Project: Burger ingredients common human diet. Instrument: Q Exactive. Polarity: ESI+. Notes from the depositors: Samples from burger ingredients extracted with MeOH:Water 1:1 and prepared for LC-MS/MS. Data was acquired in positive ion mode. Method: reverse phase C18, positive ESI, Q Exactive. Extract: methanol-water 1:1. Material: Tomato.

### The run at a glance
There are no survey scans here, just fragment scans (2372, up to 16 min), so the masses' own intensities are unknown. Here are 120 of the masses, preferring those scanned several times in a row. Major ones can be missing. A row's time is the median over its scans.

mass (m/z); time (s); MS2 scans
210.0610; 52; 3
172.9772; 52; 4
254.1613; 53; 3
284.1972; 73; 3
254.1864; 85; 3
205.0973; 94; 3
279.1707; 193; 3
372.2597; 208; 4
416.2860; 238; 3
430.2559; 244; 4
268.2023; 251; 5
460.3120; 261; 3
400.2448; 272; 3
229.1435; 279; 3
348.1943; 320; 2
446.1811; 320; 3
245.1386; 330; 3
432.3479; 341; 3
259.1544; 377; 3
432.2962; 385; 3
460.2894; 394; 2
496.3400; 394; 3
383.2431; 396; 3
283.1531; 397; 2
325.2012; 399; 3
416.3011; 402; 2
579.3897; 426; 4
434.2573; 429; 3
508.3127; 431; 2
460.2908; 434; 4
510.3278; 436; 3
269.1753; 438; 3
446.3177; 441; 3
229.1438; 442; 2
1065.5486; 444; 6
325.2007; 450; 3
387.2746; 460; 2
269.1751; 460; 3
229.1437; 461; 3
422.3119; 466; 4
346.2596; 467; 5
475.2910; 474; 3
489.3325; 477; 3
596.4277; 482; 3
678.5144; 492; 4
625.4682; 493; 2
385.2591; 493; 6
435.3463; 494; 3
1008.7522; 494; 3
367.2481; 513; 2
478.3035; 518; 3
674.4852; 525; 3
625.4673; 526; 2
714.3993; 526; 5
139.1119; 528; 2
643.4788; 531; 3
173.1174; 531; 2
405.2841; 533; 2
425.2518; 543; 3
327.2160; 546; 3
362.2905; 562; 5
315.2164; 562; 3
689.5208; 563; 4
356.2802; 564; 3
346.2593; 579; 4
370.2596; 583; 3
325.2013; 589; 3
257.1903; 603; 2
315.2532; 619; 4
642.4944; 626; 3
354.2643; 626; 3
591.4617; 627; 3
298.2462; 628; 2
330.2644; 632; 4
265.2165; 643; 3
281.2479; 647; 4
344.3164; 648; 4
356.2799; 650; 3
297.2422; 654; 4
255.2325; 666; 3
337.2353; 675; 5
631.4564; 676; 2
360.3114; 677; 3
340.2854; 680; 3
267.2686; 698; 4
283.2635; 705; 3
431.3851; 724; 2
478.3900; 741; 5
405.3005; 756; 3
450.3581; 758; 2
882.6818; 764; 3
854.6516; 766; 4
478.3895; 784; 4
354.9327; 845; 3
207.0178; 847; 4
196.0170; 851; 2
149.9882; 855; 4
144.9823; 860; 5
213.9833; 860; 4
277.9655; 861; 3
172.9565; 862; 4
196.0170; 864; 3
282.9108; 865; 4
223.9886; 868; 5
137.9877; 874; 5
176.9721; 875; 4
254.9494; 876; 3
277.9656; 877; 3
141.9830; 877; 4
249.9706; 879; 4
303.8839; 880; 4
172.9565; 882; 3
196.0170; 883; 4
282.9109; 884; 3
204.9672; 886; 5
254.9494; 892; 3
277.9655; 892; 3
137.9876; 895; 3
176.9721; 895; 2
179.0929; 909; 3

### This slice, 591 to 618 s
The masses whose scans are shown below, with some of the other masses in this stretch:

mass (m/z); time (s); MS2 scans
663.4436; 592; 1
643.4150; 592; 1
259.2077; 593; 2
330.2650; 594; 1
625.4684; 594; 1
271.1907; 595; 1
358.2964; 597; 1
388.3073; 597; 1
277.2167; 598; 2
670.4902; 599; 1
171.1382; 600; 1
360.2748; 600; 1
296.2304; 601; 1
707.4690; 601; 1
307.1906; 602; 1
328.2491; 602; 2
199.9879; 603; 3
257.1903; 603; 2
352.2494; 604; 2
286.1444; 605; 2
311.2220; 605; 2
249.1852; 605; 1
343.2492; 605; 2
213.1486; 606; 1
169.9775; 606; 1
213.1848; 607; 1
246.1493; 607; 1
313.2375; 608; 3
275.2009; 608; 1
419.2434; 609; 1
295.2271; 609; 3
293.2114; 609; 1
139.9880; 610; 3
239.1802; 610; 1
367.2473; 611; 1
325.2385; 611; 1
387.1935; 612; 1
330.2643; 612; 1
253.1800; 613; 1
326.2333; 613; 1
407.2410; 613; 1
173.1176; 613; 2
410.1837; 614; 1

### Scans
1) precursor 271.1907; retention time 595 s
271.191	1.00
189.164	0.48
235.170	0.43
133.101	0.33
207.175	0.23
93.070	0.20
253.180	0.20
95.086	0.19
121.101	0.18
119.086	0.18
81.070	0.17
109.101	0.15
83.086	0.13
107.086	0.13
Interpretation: Likely formula C15H26O4 ([M+H]+, ion C15H27O4+). Confidence 0.86. Class: Fatty Acyls.
Annotated peaks:
- 271.191 C15H27O4+ precursor
- 253.180 C15H25O3+ (H2O lost)
- 235.170 C15H23O2+ (2 H2O lost)
- 207.175 C14H23O+ (CH2O2 + H2O lost)
- 189.164 C14H21+
- 133.101 C10H13+
- 119.086 C9H11+
- 109.101 C8H13+ (C7H14O4 lost)
- 107.086 C8H11+ (C7H16O4 lost)
- 95.086 C7H11+ (C8H16O4 lost)
- 93.070 C7H9+ (C8H18O4 lost)
- 83.086 C6H11+ (C9H16O4 lost)
- 81.070 C6H9+ (C9H18O4 lost)

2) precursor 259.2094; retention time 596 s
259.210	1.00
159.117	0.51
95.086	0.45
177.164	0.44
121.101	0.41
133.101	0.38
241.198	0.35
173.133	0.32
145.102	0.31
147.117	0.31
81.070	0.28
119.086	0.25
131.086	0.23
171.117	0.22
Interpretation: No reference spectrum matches. No formula scored well. Mass differences fit H2O to 241.198.

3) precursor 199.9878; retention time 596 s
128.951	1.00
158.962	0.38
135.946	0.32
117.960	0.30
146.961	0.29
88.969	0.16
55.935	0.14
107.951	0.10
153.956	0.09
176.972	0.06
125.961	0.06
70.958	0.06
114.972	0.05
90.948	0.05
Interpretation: Reads as inorganic or metal-containing ion. Confidence 0.80.

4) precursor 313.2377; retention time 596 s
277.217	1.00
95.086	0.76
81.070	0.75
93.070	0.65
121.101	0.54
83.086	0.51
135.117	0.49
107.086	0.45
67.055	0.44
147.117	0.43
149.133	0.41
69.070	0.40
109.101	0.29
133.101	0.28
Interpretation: A weak lead: FA 18:1;O3, C18H34O5, [M+H-H2O]+. Confidence 0.51.
Annotated peaks:
- 277.217 C18H29O2+ (2 H2O lost)
- 149.133 C11H17+ (C7H16O4 lost)
- 147.117 C11H15+
- 135.117 C10H15+ (C8H18O4 lost)
- 133.101 C10H13+
- 109.101 C8H13+
- 107.086 C8H11+
- 95.086 C7H11+
- 93.070 C7H9+
- 83.086 C6H11+
- 81.070 C6H9+
- 69.070 C5H9+
- 67.055 C5H7+

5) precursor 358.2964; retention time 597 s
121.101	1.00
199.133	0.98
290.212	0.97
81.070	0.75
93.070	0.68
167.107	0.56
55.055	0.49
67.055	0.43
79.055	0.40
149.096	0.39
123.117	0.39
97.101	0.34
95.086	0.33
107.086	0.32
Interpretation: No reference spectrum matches. No formula scored well. Small ions: 149.096 C10H13O+, 123.117 C9H15+, 107.086 C8H11+, 97.101 C7H13+, 95.086 C7H11+, 93.070 C7H9+, 81.070 C6H9+, 79.055 C6H7+, 67.055 C5H7+, 55.055 C4H7+.

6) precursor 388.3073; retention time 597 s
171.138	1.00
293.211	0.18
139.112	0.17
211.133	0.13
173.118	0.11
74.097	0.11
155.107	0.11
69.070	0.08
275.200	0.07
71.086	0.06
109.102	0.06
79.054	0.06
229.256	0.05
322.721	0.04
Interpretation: Likely formula C21H38O5 ([M+NH4]+, ion C21H42NO5+). Confidence 0.79.
Annotated peaks:
- 293.211 C18H29O3+
- 275.200 C18H27O2+
- 211.133 C12H19O3+
- 173.118 C9H17O3+
- 171.138 C10H19O2+
- 155.107 C9H15O2+
- 139.112 C9H15O+
- 109.102 C8H13+
- 79.054 C6H7+
- 71.086 C5H11+
- 69.070 C5H9+

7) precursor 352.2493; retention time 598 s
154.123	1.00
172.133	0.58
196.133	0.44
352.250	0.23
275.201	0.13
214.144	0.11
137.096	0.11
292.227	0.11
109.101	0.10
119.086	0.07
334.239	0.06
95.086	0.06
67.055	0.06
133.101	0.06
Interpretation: The ion is best explained as C20H34NO4+.
Annotated peaks:
- 352.250 C20H34NO4+ precursor
- 334.239 C20H32NO3+ (H2O lost)
- 292.227 C18H30NO2+ (C2H4O2 lost)
- 275.201 C18H27O2+ (C2H7NO2 lost)
- 214.144 C11H20NO3+ (C9H14O lost)
- 196.133 C11H18NO2+ (C9H16O2 lost)
- 172.133 C9H18NO2+ (C11H16O2 lost)
- 154.123 C9H16NO+ (C11H18O3 lost)
- 137.096 C9H13O+
- 133.101 C10H13+
- 119.086 C9H11+
- 109.101 C8H13+
- 95.086 C7H11+
- 67.055 C5H7+

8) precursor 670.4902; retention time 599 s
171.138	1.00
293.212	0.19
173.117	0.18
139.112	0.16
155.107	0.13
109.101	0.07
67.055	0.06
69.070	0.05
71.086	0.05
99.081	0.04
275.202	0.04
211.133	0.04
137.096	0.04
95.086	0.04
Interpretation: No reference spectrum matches. Ranked ion formulas (unconfirmed): C37H68NO9+, score 0.72. Under C37H68NO9+: fragment formulas: 293.212 C18H29O3+, 275.202 C18H27O2+, 211.133 C12H19O3+, 173.117 C9H17O3+, 171.138 C10H19O2+, 155.107 C9H15O2+, 139.112 C9H15O+, 109.101 C8H13+, 99.081 C6H11O+, 71.086 C5H11+, 69.070 C5H9+, 67.055 C5H7+.

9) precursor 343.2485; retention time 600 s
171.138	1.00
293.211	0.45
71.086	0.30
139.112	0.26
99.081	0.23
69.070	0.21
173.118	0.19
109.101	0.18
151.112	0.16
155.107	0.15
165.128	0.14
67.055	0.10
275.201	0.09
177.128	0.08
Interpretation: A weak lead: FA 18:2;O3 methyl ester, C19H34O5, [M+H]+. Confidence 0.59.
Annotated peaks:
- 293.211 C18H29O3+
- 275.201 C18H27O2+
- 177.128 C12H17O+
- 173.118 C9H17O3+ (C10H18O2 lost)
- 171.138 C10H19O2+ (C9H16O3 lost)
- 165.128 C11H17O+ (C8H18O4 lost)
- 155.107 C9H15O2+ (C10H20O3 lost)
- 151.112 C10H15O+ (C9H20O4 lost)
- 139.112 C9H15O+
- 109.101 C8H13+
- 99.081 C6H11O+
- 71.086 C5H11+
- 69.070 C5H9+
- 67.055 C5H7+

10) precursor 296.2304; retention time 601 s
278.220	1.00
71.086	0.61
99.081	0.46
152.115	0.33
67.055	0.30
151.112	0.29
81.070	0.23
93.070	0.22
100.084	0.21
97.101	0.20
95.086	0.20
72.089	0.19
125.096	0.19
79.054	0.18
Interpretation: Composition C18H31O3+; not identified further. What was isolated is the M+1 isotope of that ion. Confidence 0.98.

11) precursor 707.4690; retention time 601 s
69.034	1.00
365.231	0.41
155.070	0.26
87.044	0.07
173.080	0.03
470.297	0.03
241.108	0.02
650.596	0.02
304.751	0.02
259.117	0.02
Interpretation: Likely formula C19H34O5 ([2M+Na]+, ion C38H68NaO10+). Another ion of the same compound would help confirm this. Confidence 0.71.
Annotated peaks:
- 365.231 C19H34NaO5+
- 155.070 C8H11O3+
- 87.044 C4H7O2+
- 69.034 C4H5O+

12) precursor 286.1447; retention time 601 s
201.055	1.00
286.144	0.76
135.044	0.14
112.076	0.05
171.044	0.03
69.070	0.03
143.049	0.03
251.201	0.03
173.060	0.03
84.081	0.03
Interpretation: Level 2: Piperine | C17H19NO3 | [M+H]+ | O=C(C=CC=Cc1ccc2c(c1)OCO2)N1CCCCC1. Compound class: Alkaloids and derivatives.
Annotated peaks:
- 286.144 C17H20NO3+ precursor
- 201.055 C12H9O3+ from *C(=O)C=CC=Cc1ccc2c(c1)OCO2
- 173.060 C11H9O2+ from *C=CC=Cc1ccc2c(c1)OCO2
- 171.044 C11H7O2+ (C6H13NO lost)
- 143.049 C10H7O+ (C7H13NO2 lost)
- 135.044 C8H7O2+ (C9H13NO lost)
- 112.076 C6H10NO+ from *C(=O)N1CCCCC1
- 84.081 C5H10N+ tetrahydropyridinium (piperidine type)

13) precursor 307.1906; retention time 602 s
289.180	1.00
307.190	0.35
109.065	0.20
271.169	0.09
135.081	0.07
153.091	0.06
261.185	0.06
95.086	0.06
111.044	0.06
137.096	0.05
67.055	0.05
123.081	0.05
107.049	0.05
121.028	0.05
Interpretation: A weak lead: FA 18:5;O2, C18H26O4, [M+H]+. Confidence 0.60.
Annotated peaks:
- 307.190 C18H27O4+ precursor
- 289.180 C18H25O3+ (H2O lost)
- 271.169 C18H23O2+ (2 H2O lost)
- 261.185 C17H25O2+ (CH2O2 lost)
- 153.091 C9H13O2+ (C9H14O2 lost)
- 137.096 C9H13O+ (C9H14O3 lost)
- 135.081 C9H11O+ (C9H16O3 lost)
- 123.081 C8H11O+ (C10H16O3 lost)
- 121.028 C7H5O2+ (C11H22O2 lost)
- 111.044 C6H7O2+ (C12H20O2 lost)
- 109.065 C7H9O+ (C11H18O3 lost)
- 107.049 C7H7O+
- 95.086 C7H11+
- 67.055 C5H7+

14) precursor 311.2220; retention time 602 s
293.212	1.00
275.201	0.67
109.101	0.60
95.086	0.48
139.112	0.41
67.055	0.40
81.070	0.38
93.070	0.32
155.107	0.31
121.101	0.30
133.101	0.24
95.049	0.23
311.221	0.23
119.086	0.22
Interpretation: Composition C18H31O4+; not identified further. Confidence 1.00.
Annotated peaks:
- 311.221 C18H31O4+ precursor
- 293.212 C18H29O3+ (H2O lost)
- 275.201 C18H27O2+ (2 H2O lost)
- 155.107 C9H15O2+ (C9H16O2 lost)
- 139.112 C9H15O+ (C9H16O3 lost)
- 133.101 C10H13+ (C8H18O4 lost)
- 119.086 C9H11+ (C9H20O4 lost)
- 109.101 C8H13+
- 95.086 C7H11+
- 95.049 C6H7O+
- 93.070 C7H9+
- 81.070 C6H9+
- 67.055 C5H7+

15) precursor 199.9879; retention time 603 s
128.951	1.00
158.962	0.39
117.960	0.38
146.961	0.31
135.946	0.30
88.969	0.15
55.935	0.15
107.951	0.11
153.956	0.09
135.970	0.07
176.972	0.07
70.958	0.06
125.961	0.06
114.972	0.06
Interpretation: Reads as inorganic or metal-containing ion. Confidence 0.80.

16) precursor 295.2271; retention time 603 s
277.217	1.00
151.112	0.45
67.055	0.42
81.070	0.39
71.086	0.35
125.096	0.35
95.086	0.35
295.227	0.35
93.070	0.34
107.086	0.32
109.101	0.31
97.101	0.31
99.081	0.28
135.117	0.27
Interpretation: Likely formula C18H30O3 ([M+H]+, ion C18H31O3+). Confidence 0.97.
Annotated peaks:
- 295.227 C18H31O3+ precursor
- 277.217 C18H29O2+ (H2O lost)
- 151.112 C10H15O+ (C8H16O2 lost)
- 135.117 C10H15+ (C8H16O3 lost)
- 125.096 C8H13O+ (C10H18O2 lost)
- 109.101 C8H13+ (C10H18O3 lost)
- 107.086 C8H11+ (C10H20O3 lost)
- 99.081 C6H11O+ (C12H20O2 lost)
- 97.101 C7H13+ (C11H18O3 lost)
- 95.086 C7H11+
- 93.070 C7H9+
- 81.070 C6H9+
- 71.086 C5H11+
- 67.055 C5H7+

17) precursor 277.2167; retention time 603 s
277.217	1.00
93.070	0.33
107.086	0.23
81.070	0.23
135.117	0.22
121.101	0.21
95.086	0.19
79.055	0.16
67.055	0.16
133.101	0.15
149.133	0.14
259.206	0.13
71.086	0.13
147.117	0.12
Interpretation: Composition C18H29O2+; not identified further. Confidence 1.00.
Annotated peaks:
- 277.217 C18H29O2+ precursor
- 259.206 C18H27O+ (H2O lost)
- 149.133 C11H17+ (C7H12O2 lost)
- 147.117 C11H15+ (C7H14O2 lost)
- 135.117 C10H15+ (C8H14O2 lost)
- 133.101 C10H13+ (C8H16O2 lost)
- 107.086 C8H11+ (C10H18O2 lost)
- 95.086 C7H11+ (C11H18O2 lost)
- 93.070 C7H9+ (C11H20O2 lost)
- 81.070 C6H9+ (C12H20O2 lost)
- 79.055 C6H7+ (C12H22O2 lost)
- 71.086 C5H11+
- 67.055 C5H7+

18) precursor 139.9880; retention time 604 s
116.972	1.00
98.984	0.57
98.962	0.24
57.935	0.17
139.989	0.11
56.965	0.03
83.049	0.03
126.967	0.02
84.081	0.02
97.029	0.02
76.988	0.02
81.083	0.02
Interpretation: Reads as inorganic or metal-containing ion. Confidence 0.80.

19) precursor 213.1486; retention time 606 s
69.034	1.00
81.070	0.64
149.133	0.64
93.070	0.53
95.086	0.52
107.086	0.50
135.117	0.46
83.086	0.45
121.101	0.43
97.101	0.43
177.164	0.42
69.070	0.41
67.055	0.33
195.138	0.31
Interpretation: Composition C12H21O3+; not identified further. Confidence 1.00.
Annotated peaks:
- 195.138 C12H19O2+ (H2O lost)
- 149.133 C11H17+ (CH2O2 + H2O lost)
- 135.117 C10H15+ (C2H6O3 lost)
- 107.086 C8H11+ (C4H10O3 lost)
- 97.101 C7H13+ (C5H8O3 lost)
- 95.086 C7H11+ (C5H10O3 lost)
- 93.070 C7H9+ (C5H12O3 lost)
- 83.086 C6H11+ (C6H10O3 lost)
- 81.070 C6H9+ (C6H12O3 lost)
- 69.070 C5H9+ (C7H12O3 lost)
- 69.034 C4H5O+ (C8H16O2 lost)
- 67.055 C5H7+ (C7H14O3 lost)

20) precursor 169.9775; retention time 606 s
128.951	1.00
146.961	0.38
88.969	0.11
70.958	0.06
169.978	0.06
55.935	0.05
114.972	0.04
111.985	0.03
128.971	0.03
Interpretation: Reads as inorganic or metal-containing ion. Confidence 0.80.

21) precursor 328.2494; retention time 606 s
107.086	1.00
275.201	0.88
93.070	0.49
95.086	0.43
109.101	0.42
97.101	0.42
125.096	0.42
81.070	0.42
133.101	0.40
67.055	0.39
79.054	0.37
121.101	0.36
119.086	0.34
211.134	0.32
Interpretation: Likely formula C18H30O4 ([M+NH4]+, ion C18H34NO4+). Confidence 0.97.
Annotated peaks:
- 275.201 C18H27O2+ (2 H2O + NH3 lost)
- 211.134 C12H19O3+ (C6H15NO lost)
- 133.101 C10H13+
- 125.096 C8H13O+
- 119.086 C9H11+
- 109.101 C8H13+
- 107.086 C8H11+
- 97.101 C7H13+
- 95.086 C7H11+
- 93.070 C7H9+
- 81.070 C6H9+
- 79.054 C6H7+
- 67.055 C5H7+

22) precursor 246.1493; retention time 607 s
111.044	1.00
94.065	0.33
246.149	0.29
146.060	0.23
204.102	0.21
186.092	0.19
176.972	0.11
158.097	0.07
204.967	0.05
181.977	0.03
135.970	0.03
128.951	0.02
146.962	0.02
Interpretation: Likely formula C15H19NO2 ([M+H]+, ion C15H20NO2+). Confidence 0.82.
Annotated peaks:
- 246.149 C15H20NO2+ precursor
- 204.102 C12H14NO2+ (C3H6 lost)
- 186.092 C12H12NO+ (C3H8O lost)
- 158.097 C11H12N+ (C4H8O2 lost)
- 146.060 C9H8NO+ (C6H12O lost)
- 111.044 C6H7O2+ (C9H13N lost)
- 94.065 C6H8N+ (C9H12O2 lost)

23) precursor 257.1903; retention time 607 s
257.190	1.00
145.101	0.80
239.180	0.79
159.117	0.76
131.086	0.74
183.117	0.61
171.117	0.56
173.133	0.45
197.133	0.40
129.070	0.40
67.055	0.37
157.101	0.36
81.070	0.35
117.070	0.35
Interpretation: Composition C18H25O+; not identified further. Confidence 1.00.
Annotated peaks:
- 257.190 C18H25O+ precursor
- 239.180 C18H23+ (H2O lost)
- 197.133 C15H17+ (C3H8O lost)
- 183.117 C14H15+ (C4H10O lost)
- 173.133 C13H17+ (C5H8O lost)
- 171.117 C13H15+ (C5H10O lost)
- 159.117 C12H15+ (C6H10O lost)
- 157.101 C12H13+ (C6H12O lost)
- 145.101 C11H13+ (C7H12O lost)
- 131.086 C10H11+ (C8H14O lost)
- 129.070 C10H9+ (C8H16O lost)
- 117.070 C9H9+ (C9H16O lost)
- 81.070 C6H9+ (C12H16O lost)
- 67.055 C5H7+ (C13H18O lost)

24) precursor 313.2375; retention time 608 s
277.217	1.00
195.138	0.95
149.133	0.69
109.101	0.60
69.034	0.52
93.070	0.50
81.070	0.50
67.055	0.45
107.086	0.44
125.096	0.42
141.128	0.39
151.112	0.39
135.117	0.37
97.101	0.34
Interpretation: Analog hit: FA 18:3;O | [M+H]+ | delta +18.0106 | +H2O. That gives C18H33O4+. Treat the relationship as a lead only.
Annotated peaks:
- 277.217 C18H29O2+ (2 H2O lost)
- 151.112 C10H15O+ (C8H18O3 lost)
- 149.133 C11H17+ (C7H16O4 lost)
- 141.128 C9H17O+ (C9H16O3 lost)
- 135.117 C10H15+ (C8H18O4 lost)
- 125.096 C8H13O+ (C10H20O3 lost)
- 109.101 C8H13+
- 107.086 C8H11+
- 97.101 C7H13+
- 93.070 C7H9+
- 81.070 C6H9+
- 67.055 C5H7+

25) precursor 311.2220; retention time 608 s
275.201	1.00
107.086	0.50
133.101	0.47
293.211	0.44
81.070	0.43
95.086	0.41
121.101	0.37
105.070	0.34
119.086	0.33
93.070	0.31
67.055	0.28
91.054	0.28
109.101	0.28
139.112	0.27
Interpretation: Composition C18H31O4+; not identified further. Confidence 1.00. Class: Fatty Acyls.
Annotated peaks:
- 293.211 C18H29O3+ (H2O lost)
- 275.201 C18H27O2+ (2 H2O lost)
- 139.112 C9H15O+ (C9H16O3 lost)
- 133.101 C10H13+ (C8H18O4 lost)
- 119.086 C9H11+ (C9H20O4 lost)
- 109.101 C8H13+
- 107.086 C8H11+
- 105.070 C8H9+
- 95.086 C7H11+
- 93.070 C7H9+
- 91.054 C7H7+
- 81.070 C6H9+
- 67.055 C5H7+

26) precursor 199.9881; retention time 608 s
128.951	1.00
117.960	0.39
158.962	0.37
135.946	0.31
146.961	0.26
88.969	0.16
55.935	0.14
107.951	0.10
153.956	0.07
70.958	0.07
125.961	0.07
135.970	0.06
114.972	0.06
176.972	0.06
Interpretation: Reads as inorganic or metal-containing ion. Confidence 0.80.

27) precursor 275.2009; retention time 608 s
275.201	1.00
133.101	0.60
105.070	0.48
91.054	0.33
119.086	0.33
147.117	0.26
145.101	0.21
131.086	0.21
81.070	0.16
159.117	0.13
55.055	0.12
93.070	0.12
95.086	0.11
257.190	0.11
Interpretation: Composition C18H27O2+; not identified further. Confidence 1.00. Class: Fatty Acyls. Possibly formed in the source.
Annotated peaks:
- 275.201 C18H27O2+ precursor
- 257.190 C18H25O+ (H2O lost)
- 159.117 C12H15+ (C6H12O2 lost)
- 147.117 C11H15+ (C7H12O2 lost)
- 145.101 C11H13+ (C7H14O2 lost)
- 133.101 C10H13+ (C8H14O2 lost)
- 131.086 C10H11+ (C8H16O2 lost)
- 119.086 C9H11+ (C9H16O2 lost)
- 105.070 C8H9+ (C10H18O2 lost)
- 95.086 C7H11+ (C11H16O2 lost)
- 93.070 C7H9+ (C11H18O2 lost)
- 91.054 C7H7+ (C11H20O2 lost)
- 81.070 C6H9+ (C12H18O2 lost)
- 55.055 C4H7+

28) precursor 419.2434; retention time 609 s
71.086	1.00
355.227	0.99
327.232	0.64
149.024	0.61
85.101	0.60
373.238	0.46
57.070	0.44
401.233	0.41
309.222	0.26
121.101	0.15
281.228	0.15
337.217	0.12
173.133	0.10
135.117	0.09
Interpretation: Composition C24H35O6+; not identified further. Confidence 0.90.
Annotated peaks:
- 401.233 C24H33O5+ (H2O lost)
- 373.238 C23H33O4+ (CH2O2 lost)
- 355.227 C23H31O3+ (CH2O2 + H2O lost)
- 337.217 C23H29O2+
- 327.232 C22H31O2+ (C2H4O4 lost)
- 309.222 C22H29O+ (C2H6O5 lost)
- 281.228 C21H29+ (C3H6O6 lost)
- 173.133 C13H17+
- 149.024 C8H5O3+
- 135.117 C10H15+
- 85.101 C6H13+
- 71.086 C5H11+
- 57.070 C4H9+

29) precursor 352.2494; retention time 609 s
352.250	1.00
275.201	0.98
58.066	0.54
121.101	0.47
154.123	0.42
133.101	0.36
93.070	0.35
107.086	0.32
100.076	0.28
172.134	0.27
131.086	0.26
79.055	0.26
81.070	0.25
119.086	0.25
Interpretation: Formula only (level 4): ion C20H34NO4+; adduct uncertain.
Annotated peaks:
- 352.250 C20H34NO4+ precursor
- 275.201 C18H27O2+ (C2H7NO2 lost)
- 172.134 C9H18NO2+ (C11H16O2 lost)
- 154.123 C9H16NO+ (C11H18O3 lost)
- 133.101 C10H13+
- 131.086 C10H11+
- 119.086 C9H11+
- 107.086 C8H11+
- 100.076 C5H10NO+
- 93.070 C7H9+
- 81.070 C6H9+
- 79.055 C6H7+
- 58.066 C3H8N+

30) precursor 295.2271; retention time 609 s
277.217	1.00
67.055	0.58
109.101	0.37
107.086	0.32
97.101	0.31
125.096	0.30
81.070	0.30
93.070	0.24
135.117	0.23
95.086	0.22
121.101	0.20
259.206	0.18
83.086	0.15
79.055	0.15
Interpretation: Composition C18H31O3+; not identified further. Confidence 1.00.
Annotated peaks:
- 277.217 C18H29O2+ (H2O lost)
- 259.206 C18H27O+ (2 H2O lost)
- 135.117 C10H15+ (C8H16O3 lost)
- 125.096 C8H13O+ (C10H18O2 lost)
- 109.101 C8H13+ (C10H18O3 lost)
- 107.086 C8H11+ (C10H20O3 lost)
- 97.101 C7H13+ (C11H18O3 lost)
- 95.086 C7H11+
- 93.070 C7H9+
- 83.086 C6H11+
- 81.070 C6H9+
- 79.055 C6H7+
- 67.055 C5H7+

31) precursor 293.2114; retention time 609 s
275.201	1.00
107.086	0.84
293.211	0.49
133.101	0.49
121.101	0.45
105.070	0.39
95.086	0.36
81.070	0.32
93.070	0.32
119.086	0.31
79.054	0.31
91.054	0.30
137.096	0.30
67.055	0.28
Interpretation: Composition C18H29O3+; not identified further. Confidence 1.00. Class: Fatty Acyls. Possibly formed in the source.
Annotated peaks:
- 293.211 C18H29O3+ precursor
- 275.201 C18H27O2+ (H2O lost)
- 137.096 C9H13O+ (C9H16O2 lost)
- 133.101 C10H13+ (C8H16O3 lost)
- 119.086 C9H11+ (C9H18O3 lost)
- 107.086 C8H11+ (C10H18O3 lost)
- 105.070 C8H9+ (C10H20O3 lost)
- 95.086 C7H11+ (C11H18O3 lost)
- 93.070 C7H9+
- 91.054 C7H7+
- 81.070 C6H9+
- 79.054 C6H7+
- 67.055 C5H7+

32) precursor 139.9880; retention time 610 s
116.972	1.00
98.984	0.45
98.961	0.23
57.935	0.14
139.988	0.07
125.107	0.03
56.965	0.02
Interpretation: Reads as inorganic or metal-containing ion. Confidence 0.80.

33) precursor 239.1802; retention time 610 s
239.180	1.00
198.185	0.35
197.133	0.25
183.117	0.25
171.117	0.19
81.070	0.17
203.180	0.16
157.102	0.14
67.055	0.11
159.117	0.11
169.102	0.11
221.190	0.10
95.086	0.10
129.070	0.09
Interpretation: Best ion formula, uncertain: C18H23+. Another ion of the same compound would help confirm this. Confidence 0.64.
Annotated peaks:
- 239.180 C18H23+ precursor
- 197.133 C15H17+ (C3H6 lost)
- 183.117 C14H15+ (C4H8 lost)
- 171.117 C13H15+ (C5H8 lost)
- 169.102 C13H13+ (C5H10 lost)
- 159.117 C12H15+ (C6H8 lost)
- 157.102 C12H13+ (C6H10 lost)
- 129.070 C10H9+ (C8H14 lost)
- 95.086 C7H11+ (C11H12 lost)
- 81.070 C6H9+ (C12H14 lost)
- 67.055 C5H7+ (C13H16 lost)

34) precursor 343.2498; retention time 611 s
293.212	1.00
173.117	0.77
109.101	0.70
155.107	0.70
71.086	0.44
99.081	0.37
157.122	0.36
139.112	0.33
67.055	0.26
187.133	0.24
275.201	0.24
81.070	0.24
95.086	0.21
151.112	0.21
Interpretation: Likely formula C19H34O5 ([M+H]+, ion C19H35O5+). Confidence 0.85.
Annotated peaks:
- 293.212 C18H29O3+
- 275.201 C18H27O2+
- 187.133 C10H19O3+ (C9H16O2 lost)
- 173.117 C9H17O3+ (C10H18O2 lost)
- 157.122 C9H17O2+ (C10H18O3 lost)
- 155.107 C9H15O2+ (C10H20O3 lost)
- 151.112 C10H15O+ (C9H20O4 lost)
- 139.112 C9H15O+
- 109.101 C8H13+
- 99.081 C6H11O+
- 95.086 C7H11+
- 81.070 C6H9+
- 71.086 C5H11+
- 67.055 C5H7+

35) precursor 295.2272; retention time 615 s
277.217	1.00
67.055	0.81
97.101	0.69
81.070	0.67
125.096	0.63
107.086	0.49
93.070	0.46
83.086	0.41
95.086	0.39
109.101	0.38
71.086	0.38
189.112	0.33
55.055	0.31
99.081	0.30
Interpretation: Composition C18H31O3+; not identified further. Confidence 1.00.
Annotated peaks:
- 277.217 C18H29O2+ (H2O lost)
- 125.096 C8H13O+ (C10H18O2 lost)
- 109.101 C8H13+ (C10H18O3 lost)
- 107.086 C8H11+ (C10H20O3 lost)
- 99.081 C6H11O+ (C12H20O2 lost)
- 97.101 C7H13+ (C11H18O3 lost)
- 95.086 C7H11+
- 93.070 C7H9+
- 83.086 C6H11+
- 81.070 C6H9+
- 71.086 C5H11+
- 67.055 C5H7+
- 55.055 C4H7+

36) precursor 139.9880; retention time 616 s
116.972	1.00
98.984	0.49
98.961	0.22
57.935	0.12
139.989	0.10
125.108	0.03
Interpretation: Reads as inorganic or metal-containing ion. Confidence 0.80.

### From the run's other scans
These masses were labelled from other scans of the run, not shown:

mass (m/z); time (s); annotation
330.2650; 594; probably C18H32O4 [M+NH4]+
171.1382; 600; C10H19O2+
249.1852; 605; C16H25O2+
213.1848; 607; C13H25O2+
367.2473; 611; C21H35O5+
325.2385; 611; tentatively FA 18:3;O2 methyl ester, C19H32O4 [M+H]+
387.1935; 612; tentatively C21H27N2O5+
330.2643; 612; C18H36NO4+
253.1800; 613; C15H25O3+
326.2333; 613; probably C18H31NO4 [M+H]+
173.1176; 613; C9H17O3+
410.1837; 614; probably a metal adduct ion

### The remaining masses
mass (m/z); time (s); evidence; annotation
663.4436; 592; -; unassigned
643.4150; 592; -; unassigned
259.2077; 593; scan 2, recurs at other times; unassigned (perhaps background, or a peak's tail)
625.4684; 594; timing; probably [2M+H]+ of the molecule that gives 330.2650 (C18H32O4)
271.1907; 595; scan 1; probably C15H26O4 [M+H]+
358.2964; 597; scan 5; unassigned
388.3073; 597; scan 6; probably C21H38O5 [M+NH4]+
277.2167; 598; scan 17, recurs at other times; C18H29O2+ (perhaps background, or a peak's tail)
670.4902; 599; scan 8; unassigned
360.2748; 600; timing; probably [M+NH4]+ of the molecule that gives 707.4690 (C19H34O5)
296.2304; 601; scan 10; perhaps an isotope peak of C18H31O3+
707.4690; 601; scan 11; probably C19H34O5 [2M+Na]+
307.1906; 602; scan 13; tentatively FA 18:5;O2, C18H26O4 [M+H]+
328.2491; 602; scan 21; probably C18H30O4 [M+NH4]+
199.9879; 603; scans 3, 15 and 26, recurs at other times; probably an inorganic or metal-containing ion (perhaps background, or a peak's tail)
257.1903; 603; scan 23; C18H25O+
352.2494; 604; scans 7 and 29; C20H34NO4+
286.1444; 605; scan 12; putatively Piperine, C17H19NO3 [M+H]+
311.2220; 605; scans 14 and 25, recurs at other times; C18H31O4+ (perhaps background, or a peak's tail)
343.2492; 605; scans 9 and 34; tentatively FA 18:2;O3 methyl ester, C19H34O5 [M+H]+
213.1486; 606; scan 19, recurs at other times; C12H21O3+ (perhaps background, or a peak's tail)
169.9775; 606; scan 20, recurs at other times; probably an inorganic or metal-containing ion (perhaps background, or a peak's tail)
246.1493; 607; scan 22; probably C15H19NO2 [M+H]+
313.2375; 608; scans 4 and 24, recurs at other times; tentatively FA 18:1;O3, C18H34O5 [M+H-H2O]+ (perhaps background, or a peak's tail)
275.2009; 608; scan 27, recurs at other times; C18H27O2+ (perhaps background, or a peak's tail)
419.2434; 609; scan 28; C24H35O6+
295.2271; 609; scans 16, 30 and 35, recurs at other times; probably C18H30O3 [M+H]+ (perhaps background, or a peak's tail)
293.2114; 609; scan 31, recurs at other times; C18H29O3+ (perhaps background, or a peak's tail)
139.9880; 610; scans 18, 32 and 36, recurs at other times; probably an inorganic or metal-containing ion (perhaps background, or a peak's tail)
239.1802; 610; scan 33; tentatively C18H23+
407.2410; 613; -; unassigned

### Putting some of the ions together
- At 594 s, 2 masses probably come from one molecule, C18H32O4: 330.2650 [M+NH4]+ and 625.4684 [2M+H]+.
- At 601 s, 2 masses probably come from one molecule, C19H34O5: 707.4690 [2M+Na]+ and 360.2748 [M+NH4]+.